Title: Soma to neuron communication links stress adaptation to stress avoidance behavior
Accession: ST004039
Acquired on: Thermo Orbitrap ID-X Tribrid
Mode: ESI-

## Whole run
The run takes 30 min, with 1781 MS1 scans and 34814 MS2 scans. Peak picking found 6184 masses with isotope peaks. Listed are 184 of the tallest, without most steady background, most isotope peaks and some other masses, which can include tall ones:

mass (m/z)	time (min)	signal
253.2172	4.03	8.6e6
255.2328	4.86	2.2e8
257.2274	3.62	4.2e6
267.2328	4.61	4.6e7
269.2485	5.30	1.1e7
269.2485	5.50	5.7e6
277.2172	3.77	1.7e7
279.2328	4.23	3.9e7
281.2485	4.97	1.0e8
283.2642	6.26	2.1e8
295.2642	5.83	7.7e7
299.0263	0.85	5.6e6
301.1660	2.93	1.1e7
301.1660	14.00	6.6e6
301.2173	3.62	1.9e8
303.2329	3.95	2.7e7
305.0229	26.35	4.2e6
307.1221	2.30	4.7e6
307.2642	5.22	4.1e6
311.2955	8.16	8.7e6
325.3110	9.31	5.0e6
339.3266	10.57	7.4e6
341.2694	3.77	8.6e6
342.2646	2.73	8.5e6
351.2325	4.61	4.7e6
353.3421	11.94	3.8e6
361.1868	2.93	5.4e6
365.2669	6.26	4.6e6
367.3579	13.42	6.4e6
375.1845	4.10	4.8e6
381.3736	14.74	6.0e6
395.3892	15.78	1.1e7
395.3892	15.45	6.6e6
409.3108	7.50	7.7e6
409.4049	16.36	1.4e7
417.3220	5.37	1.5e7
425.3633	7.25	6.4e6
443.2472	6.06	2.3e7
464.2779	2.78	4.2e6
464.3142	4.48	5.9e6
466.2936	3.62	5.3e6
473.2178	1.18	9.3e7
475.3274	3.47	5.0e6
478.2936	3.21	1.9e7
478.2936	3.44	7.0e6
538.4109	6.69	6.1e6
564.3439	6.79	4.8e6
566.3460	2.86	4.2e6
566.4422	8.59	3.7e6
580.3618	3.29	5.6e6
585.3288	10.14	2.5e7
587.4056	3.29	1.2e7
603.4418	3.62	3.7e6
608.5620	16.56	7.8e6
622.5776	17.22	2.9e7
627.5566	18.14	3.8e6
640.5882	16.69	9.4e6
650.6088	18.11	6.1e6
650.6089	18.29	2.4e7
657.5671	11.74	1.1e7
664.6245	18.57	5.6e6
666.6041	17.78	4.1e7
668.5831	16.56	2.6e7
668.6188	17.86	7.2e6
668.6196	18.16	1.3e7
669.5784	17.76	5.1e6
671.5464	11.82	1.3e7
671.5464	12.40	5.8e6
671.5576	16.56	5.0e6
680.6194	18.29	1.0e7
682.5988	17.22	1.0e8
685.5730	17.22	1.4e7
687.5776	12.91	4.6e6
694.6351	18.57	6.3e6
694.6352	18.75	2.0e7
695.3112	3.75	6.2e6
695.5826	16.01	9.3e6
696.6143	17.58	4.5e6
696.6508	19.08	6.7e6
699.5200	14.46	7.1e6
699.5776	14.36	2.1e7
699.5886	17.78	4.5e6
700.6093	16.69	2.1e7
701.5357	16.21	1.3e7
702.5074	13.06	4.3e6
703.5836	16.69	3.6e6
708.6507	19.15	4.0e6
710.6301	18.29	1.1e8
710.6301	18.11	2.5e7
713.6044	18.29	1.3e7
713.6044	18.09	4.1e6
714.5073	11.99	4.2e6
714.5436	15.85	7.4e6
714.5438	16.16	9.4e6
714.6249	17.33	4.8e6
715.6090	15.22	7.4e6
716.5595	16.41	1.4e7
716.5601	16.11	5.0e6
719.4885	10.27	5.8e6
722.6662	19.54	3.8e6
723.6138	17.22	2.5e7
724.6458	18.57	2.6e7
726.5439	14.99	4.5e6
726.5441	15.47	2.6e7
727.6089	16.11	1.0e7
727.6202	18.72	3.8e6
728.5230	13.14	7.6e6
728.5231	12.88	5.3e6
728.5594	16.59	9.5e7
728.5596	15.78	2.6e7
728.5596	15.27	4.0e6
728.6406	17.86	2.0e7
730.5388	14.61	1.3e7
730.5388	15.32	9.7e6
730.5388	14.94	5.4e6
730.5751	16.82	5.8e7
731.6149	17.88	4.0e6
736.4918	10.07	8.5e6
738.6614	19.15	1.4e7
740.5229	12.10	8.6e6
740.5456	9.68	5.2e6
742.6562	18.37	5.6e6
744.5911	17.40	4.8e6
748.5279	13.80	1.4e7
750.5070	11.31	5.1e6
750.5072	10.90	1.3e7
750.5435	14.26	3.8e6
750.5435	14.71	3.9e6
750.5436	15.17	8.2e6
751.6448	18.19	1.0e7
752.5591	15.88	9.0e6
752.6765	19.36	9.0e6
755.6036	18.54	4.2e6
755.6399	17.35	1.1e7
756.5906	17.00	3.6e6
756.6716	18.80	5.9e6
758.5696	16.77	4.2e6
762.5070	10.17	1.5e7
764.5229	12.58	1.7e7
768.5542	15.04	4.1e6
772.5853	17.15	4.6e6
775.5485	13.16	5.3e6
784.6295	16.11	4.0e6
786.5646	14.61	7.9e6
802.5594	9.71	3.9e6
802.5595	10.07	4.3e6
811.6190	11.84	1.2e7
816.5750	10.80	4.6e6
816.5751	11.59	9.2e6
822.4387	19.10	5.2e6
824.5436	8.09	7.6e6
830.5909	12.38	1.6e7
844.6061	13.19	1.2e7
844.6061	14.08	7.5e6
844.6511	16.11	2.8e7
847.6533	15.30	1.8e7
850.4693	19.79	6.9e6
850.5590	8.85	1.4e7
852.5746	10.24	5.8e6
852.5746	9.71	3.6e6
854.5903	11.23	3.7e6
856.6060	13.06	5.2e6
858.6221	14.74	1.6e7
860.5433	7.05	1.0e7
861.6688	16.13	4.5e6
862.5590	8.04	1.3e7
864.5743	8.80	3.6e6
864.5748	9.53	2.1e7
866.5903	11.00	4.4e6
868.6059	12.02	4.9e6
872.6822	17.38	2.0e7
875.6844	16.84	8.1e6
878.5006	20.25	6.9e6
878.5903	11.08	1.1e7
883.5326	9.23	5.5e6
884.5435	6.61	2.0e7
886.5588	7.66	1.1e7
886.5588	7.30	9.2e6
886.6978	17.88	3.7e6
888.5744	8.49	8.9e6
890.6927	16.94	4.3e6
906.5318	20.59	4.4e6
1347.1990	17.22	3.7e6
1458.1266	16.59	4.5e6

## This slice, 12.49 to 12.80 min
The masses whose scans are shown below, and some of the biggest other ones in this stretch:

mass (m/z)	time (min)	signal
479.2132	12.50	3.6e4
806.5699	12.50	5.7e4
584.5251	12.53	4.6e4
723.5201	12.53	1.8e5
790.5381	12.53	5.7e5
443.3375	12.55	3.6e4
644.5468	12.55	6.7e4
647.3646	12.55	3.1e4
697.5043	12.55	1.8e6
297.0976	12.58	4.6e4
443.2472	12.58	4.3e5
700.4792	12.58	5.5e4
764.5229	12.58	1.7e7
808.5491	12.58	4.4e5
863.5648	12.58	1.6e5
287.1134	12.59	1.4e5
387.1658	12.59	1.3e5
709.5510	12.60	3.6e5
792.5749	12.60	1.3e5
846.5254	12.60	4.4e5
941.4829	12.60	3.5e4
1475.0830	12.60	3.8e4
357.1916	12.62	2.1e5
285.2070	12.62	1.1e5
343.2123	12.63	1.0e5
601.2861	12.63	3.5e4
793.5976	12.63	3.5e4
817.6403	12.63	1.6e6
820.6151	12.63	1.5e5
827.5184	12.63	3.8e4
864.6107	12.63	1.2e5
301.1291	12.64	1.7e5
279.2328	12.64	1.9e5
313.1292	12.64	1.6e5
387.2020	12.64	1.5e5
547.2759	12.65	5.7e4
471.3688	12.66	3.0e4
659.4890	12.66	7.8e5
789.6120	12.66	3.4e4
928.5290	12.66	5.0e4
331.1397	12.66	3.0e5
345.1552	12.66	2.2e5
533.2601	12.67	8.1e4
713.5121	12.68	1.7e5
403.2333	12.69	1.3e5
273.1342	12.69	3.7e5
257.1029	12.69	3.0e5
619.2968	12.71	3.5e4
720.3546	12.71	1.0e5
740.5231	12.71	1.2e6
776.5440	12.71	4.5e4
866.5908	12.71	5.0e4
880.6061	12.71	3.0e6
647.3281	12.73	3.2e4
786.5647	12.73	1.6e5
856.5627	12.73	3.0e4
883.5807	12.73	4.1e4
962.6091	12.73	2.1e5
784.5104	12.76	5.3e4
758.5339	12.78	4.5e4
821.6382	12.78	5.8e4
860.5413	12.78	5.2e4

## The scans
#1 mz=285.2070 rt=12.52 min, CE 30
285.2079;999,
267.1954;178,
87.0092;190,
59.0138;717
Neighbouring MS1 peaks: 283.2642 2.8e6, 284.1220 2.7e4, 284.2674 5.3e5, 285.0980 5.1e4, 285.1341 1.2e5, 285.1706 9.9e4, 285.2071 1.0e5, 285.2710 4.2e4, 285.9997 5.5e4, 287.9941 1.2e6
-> The ion is C16H29O4-.
Annotated peaks:
59.0138 = C2H3O2-
87.0092 = C3H3O3- (C13H26O lost)
285.2079 = C16H29O4- (precursor)

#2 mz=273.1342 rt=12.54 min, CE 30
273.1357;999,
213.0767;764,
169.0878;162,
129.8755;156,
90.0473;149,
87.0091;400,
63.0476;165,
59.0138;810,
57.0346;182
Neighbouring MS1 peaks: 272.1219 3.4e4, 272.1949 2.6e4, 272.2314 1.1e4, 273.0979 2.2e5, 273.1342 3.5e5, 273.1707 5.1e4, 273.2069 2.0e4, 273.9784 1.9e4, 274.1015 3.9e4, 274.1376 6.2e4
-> The ion is C13H21O6-.
Annotated peaks:
57.0346 = C3H5O-
59.0138 = C2H3O2-
87.0091 = C3H3O3- (C10H18O3 lost)
90.0473 = C7H6-•
169.0878 = C9H13O3- (C4H8O3 lost)
213.0767 = C10H13O5- (C3H8O lost)
273.1357 = C13H21O6- (precursor)

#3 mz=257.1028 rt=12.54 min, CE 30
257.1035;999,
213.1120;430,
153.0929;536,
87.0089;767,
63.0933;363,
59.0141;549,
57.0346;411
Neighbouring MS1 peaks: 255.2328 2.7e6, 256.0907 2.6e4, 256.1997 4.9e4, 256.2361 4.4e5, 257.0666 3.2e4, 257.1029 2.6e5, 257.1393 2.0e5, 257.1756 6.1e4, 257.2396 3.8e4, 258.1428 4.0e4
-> The ion is C12H17O6-.
Annotated peaks:
57.0346 = C3H5O-
59.0141 = C2H3O2- (C10H14O4 lost)
87.0089 = C3H3O3- (C9H14O3 lost)
153.0929 = C9H13O2- (C3H4O4 lost)
257.1035 = C12H17O6- (precursor)

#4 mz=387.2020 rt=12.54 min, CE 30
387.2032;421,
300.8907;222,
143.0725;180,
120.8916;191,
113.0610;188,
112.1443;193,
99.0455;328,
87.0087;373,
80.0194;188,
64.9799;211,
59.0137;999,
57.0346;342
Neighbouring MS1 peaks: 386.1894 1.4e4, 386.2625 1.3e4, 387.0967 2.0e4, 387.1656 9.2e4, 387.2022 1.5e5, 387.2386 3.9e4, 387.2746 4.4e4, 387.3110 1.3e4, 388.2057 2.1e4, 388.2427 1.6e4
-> The ion is C19H31O8-.
Annotated peaks:
57.0346 = C3H5O-
59.0137 = C2H3O2-
87.0087 = C3H3O3-
99.0455 = C5H7O2-
113.0610 = C6H9O2-
387.2032 = C19H31O8- (precursor)

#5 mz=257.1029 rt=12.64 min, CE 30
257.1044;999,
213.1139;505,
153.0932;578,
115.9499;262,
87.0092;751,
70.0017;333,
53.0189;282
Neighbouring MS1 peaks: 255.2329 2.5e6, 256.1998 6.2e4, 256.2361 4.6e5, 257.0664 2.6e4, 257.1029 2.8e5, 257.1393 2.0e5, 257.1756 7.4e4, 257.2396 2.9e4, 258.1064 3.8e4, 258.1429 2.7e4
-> The ion is C12H17O6-. A better scan would help confirm this. The spectrum may be mixed.

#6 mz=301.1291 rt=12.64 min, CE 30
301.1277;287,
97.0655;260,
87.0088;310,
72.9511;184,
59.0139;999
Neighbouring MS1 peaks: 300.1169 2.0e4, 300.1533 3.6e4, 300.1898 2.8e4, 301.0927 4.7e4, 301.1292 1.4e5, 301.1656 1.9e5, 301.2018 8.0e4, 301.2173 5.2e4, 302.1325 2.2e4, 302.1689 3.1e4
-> Ion formula probably C14H21O7-. The spectrum may be mixed.
Annotated peaks:
59.0139 = C2H3O2-
87.0088 = C3H3O3-
97.0655 = C6H9O-
301.1277 = C14H21O7- (precursor)

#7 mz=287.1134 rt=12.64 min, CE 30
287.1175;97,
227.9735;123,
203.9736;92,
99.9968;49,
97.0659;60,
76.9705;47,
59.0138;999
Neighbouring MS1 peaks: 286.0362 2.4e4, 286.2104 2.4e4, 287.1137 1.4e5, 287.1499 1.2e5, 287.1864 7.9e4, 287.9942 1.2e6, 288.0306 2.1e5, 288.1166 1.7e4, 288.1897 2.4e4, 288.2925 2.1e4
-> Ion formula probably C13H19O7-. The spectrum may be mixed.
Annotated peaks:
59.0138 = C2H3O2-
97.0659 = C6H9O- (C7H10O6 lost)

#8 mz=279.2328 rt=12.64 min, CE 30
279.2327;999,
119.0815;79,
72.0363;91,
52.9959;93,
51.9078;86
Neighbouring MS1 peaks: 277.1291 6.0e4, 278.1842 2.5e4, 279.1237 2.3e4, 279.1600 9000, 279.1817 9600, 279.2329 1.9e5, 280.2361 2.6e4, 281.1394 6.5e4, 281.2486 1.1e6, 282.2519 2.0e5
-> Ion formula probably C18H31O2-. A better scan would help confirm this.

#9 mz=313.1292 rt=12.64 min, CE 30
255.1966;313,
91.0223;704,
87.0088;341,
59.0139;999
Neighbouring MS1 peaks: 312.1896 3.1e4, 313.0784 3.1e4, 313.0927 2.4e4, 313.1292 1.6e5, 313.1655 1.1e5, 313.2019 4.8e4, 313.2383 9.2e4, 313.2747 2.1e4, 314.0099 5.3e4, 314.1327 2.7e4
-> Ion formula probably C15H21O7-. A better scan would help confirm this. The spectrum may be mixed.
Annotated peaks:
59.0139 = C2H3O2-
87.0088 = C3H3O3-

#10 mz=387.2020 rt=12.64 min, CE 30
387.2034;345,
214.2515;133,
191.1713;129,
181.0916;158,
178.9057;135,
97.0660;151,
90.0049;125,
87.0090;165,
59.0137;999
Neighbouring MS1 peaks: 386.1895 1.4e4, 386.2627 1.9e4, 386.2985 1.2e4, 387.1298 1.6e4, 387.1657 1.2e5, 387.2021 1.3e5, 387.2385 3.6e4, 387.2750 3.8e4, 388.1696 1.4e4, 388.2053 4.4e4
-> The ion is C19H31O8-. A better scan would help confirm this. The spectrum may be mixed.
Annotated peaks:
59.0137 = C2H3O2-
87.0090 = C3H3O3-
97.0660 = C6H9O-
387.2034 = C19H31O8- (precursor)

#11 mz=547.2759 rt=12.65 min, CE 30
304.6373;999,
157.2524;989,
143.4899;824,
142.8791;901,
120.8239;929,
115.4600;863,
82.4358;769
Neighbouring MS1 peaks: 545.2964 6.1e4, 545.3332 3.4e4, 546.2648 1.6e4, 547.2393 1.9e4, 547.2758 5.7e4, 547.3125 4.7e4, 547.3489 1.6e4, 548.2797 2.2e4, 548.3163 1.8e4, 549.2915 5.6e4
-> Ion formula probably C26H43O12-. This ion alone may not settle the call. Much of the strong signal is not assigned to this ion. The spectrum may be mixed.

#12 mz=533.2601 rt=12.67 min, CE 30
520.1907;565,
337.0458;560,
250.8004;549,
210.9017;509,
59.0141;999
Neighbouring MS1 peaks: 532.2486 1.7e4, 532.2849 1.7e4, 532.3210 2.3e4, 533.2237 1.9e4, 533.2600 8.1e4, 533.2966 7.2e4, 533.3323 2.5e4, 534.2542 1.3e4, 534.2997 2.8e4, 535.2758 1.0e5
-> Ion formula probably C25H41O12-. This ion alone may not settle the call. Much of the strong signal is not assigned to this ion. The spectrum may be mixed.

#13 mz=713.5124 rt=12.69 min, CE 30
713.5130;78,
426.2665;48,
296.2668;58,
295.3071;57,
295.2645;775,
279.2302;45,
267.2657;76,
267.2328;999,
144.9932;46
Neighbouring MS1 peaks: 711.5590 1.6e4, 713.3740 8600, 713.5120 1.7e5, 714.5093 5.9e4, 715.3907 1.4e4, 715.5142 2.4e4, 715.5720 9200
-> Ion formula probably C40H74O8P-.
Chance of each structure for C40H75O8P [M-H]-:
CCCCCCCC=CCCCCCCCC(=O)OCC(COP(=O)(O)OC)OC(=O)CCCCCCCC=CCCCCCCCCC 22%
CCCCCCC=CCCCCCCCC(=O)OCC(COP(=O)(O)OCC)OC(=O)CCCCCCCC=CCCCCCCCCC 4%
something else 74%
Annotated peaks:
267.2328 = C17H31O2-
295.2645 = C19H35O2-
713.5130 = C40H74O8P- (precursor)

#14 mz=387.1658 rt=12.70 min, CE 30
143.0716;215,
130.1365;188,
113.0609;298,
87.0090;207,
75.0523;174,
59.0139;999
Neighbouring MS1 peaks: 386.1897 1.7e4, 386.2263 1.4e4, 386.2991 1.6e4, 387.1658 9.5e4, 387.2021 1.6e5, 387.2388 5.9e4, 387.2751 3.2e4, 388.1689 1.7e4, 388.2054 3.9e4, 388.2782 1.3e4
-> The ion is C18H27O9-.
Annotated peaks:
59.0139 = C2H3O2-
87.0090 = C3H3O3-
113.0609 = C6H9O2-
143.0716 = C7H11O3-

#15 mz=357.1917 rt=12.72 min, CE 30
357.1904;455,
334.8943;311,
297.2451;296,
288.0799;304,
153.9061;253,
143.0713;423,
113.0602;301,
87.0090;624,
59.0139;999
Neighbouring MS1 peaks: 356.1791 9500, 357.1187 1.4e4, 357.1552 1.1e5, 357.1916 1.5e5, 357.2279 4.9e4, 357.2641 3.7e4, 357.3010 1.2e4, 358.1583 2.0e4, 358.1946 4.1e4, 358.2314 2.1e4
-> The ion is C18H29O7-.
Annotated peaks:
59.0139 = C2H3O2-
87.0090 = C3H3O3-
113.0602 = C6H9O2-
143.0713 = C7H11O3-
357.1904 = C18H29O7- (precursor)

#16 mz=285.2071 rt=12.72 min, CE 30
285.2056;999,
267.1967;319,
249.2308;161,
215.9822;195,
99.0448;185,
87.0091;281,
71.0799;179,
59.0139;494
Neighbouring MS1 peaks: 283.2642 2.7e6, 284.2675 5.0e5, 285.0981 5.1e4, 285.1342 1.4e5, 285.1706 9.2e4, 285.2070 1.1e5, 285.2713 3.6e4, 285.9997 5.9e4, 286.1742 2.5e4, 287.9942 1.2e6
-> The ion is C16H29O4-.
Annotated peaks:
59.0139 = C2H3O2-
87.0091 = C3H3O3- (C13H26O lost)
99.0448 = C5H7O2- (C11H22O2 lost)
267.1967 = C16H27O3- (H2O lost)
285.2056 = C16H29O4- (precursor)

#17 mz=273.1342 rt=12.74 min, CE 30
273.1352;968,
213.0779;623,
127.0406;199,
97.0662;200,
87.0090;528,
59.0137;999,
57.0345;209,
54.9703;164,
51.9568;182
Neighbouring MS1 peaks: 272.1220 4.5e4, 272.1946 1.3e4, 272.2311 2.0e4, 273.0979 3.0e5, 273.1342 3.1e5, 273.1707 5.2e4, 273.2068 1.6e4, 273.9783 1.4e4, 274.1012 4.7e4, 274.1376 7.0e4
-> The ion is C13H21O6-.
Annotated peaks:
57.0345 = C3H5O-
59.0137 = C2H3O2-
87.0090 = C3H3O3- (C10H18O3 lost)
97.0662 = C6H9O- (C7H12O5 lost)
127.0406 = C6H7O3- (C7H14O3 lost)
273.1352 = C13H21O6- (precursor)

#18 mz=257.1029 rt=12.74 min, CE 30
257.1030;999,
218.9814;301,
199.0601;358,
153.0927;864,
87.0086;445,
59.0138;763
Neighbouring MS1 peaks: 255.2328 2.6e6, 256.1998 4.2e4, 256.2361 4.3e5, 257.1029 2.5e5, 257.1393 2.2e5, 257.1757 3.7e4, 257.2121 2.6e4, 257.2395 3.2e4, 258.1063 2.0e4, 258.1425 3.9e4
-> The ion is C12H17O6-.
Annotated peaks:
59.0138 = C2H3O2- (C10H14O4 lost)
87.0086 = C3H3O3- (C9H14O3 lost)
153.0927 = C9H13O2- (C3H4O4 lost)
257.1030 = C12H17O6- (precursor)

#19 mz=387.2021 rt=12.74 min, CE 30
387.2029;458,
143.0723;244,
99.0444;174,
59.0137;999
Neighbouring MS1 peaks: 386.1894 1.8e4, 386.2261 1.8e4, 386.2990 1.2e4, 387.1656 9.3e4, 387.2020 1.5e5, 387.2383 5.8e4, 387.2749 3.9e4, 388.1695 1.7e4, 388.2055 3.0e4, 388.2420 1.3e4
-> The ion is C19H31O8-.
Annotated peaks:
59.0137 = C2H3O2-
99.0444 = C5H7O2-
143.0723 = C7H11O3-
387.2029 = C19H31O8- (precursor)

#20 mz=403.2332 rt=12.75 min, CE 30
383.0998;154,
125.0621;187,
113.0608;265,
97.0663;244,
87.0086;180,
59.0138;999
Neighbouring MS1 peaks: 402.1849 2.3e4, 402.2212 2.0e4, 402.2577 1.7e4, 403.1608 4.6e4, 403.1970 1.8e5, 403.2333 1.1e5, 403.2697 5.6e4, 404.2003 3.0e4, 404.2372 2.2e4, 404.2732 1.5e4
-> The ion is C20H35O8-.
Annotated peaks:
59.0138 = C2H3O2-
87.0086 = C3H3O3-
97.0663 = C6H9O-
113.0608 = C6H9O2-

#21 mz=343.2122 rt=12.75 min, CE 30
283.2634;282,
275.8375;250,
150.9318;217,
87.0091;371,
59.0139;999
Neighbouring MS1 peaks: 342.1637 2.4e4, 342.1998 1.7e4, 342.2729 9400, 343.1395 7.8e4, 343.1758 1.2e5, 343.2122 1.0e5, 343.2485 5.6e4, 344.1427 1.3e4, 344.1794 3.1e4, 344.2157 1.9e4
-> The ion is C18H31O6-.
Annotated peaks:
59.0139 = C2H3O2-
87.0091 = C3H3O3-

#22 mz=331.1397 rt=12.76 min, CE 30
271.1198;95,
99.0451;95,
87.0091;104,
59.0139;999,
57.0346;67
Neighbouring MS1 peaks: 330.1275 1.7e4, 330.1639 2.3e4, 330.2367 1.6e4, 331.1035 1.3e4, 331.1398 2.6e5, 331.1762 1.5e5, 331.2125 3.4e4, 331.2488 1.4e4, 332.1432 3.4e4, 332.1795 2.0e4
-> The ion is C15H23O8-.
Annotated peaks:
57.0346 = C3H5O-
59.0139 = C2H3O2-
87.0091 = C3H3O3-
99.0451 = C5H7O2-

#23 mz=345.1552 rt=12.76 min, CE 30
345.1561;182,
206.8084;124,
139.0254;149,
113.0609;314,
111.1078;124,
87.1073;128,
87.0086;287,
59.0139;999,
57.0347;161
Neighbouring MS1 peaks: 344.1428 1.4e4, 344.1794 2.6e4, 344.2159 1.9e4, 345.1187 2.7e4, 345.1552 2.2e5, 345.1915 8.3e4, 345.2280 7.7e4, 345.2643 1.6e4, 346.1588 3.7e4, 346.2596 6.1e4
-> The ion is C16H25O8-.
Annotated peaks:
57.0347 = C3H5O-
59.0139 = C2H3O2-
87.0086 = C3H3O3-
113.0609 = C6H9O2-
139.0254 = C3H7O6-
345.1561 = C16H25O8- (precursor)

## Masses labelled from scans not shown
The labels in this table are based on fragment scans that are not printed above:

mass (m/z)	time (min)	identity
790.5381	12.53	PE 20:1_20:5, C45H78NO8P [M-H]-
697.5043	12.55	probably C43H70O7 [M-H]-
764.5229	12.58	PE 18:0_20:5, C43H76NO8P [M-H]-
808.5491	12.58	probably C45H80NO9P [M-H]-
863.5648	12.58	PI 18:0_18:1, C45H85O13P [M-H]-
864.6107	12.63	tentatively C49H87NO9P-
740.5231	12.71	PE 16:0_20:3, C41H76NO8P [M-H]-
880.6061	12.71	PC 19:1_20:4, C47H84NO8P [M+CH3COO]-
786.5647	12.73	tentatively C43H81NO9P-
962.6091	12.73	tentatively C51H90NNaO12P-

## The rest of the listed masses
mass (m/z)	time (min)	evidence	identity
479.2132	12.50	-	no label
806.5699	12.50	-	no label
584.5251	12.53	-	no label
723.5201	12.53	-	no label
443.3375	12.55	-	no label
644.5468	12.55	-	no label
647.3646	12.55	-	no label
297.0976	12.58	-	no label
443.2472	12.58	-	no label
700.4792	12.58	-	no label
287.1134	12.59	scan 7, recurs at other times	tentatively C13H19O7- (the spectrum may be mixed) (perhaps background, or a peak's tail)
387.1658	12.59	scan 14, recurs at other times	C18H27O9- (perhaps background, or a peak's tail)
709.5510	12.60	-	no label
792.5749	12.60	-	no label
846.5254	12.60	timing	probably [M-H+CH3COONa]- of the molecule that gives 764.5229 (PE 18:0_20:5)
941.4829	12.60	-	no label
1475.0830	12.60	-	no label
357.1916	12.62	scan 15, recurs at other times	C18H29O7- (perhaps background, or a peak's tail)
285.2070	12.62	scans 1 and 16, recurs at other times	C16H29O4- (perhaps background, or a peak's tail)
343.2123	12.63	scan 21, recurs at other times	C18H31O6- (perhaps background, or a peak's tail)
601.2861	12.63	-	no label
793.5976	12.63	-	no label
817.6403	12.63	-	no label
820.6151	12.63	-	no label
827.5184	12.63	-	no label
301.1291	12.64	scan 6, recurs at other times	tentatively C14H21O7- (the spectrum may be mixed) (perhaps background, or a peak's tail)
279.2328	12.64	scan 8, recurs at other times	tentatively C18H31O2- (perhaps background, or a peak's tail)
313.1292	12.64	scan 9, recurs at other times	tentatively C15H21O7- (the spectrum may be mixed) (perhaps background, or a peak's tail)
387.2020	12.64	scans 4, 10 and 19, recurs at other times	C19H31O8- (perhaps background, or a peak's tail)
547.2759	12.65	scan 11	tentatively C26H43O12- (the spectrum may be mixed)
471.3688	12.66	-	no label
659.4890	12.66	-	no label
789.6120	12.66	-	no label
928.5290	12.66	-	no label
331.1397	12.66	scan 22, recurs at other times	C15H23O8- (perhaps background, or a peak's tail)
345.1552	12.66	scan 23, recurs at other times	C16H25O8- (perhaps background, or a peak's tail)
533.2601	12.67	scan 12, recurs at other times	tentatively C25H41O12- (the spectrum may be mixed) (perhaps background, or a peak's tail)
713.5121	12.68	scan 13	tentatively C40H74O8P-
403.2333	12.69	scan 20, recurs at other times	C20H35O8- (perhaps background, or a peak's tail)
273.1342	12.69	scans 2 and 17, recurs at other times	C13H21O6- (perhaps background, or a peak's tail)
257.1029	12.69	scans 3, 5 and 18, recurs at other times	C12H17O6- (perhaps background, or a peak's tail)
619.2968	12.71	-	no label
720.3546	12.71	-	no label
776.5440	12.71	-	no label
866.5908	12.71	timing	probably [M+HCOO]- of the molecule that gives 880.6061 (PC 19:1_20:4)
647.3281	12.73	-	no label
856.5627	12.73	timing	probably [M+Cl]- of the molecule that gives 880.6061 (PC 19:1_20:4)
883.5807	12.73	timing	probably [M+NO3]- of the molecule that gives 880.6061 (PC 19:1_20:4)
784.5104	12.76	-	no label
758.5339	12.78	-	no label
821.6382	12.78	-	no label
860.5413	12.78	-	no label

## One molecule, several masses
- At 12.58 min, 2 masses probably come from one molecule, PE 18:0_20:5 (C43H76NO8P): 764.5229 [M-H]- and 846.5254 [M-H+CH3COONa]-.
- At 12.71 min, 4 masses probably come from one molecule, PC 19:1_20:4 (C47H84NO8P): 880.6061 [M+CH3COO]-, 866.5908 [M+HCOO]-, 856.5627 [M+Cl]- and 883.5807 [M+NO3]-.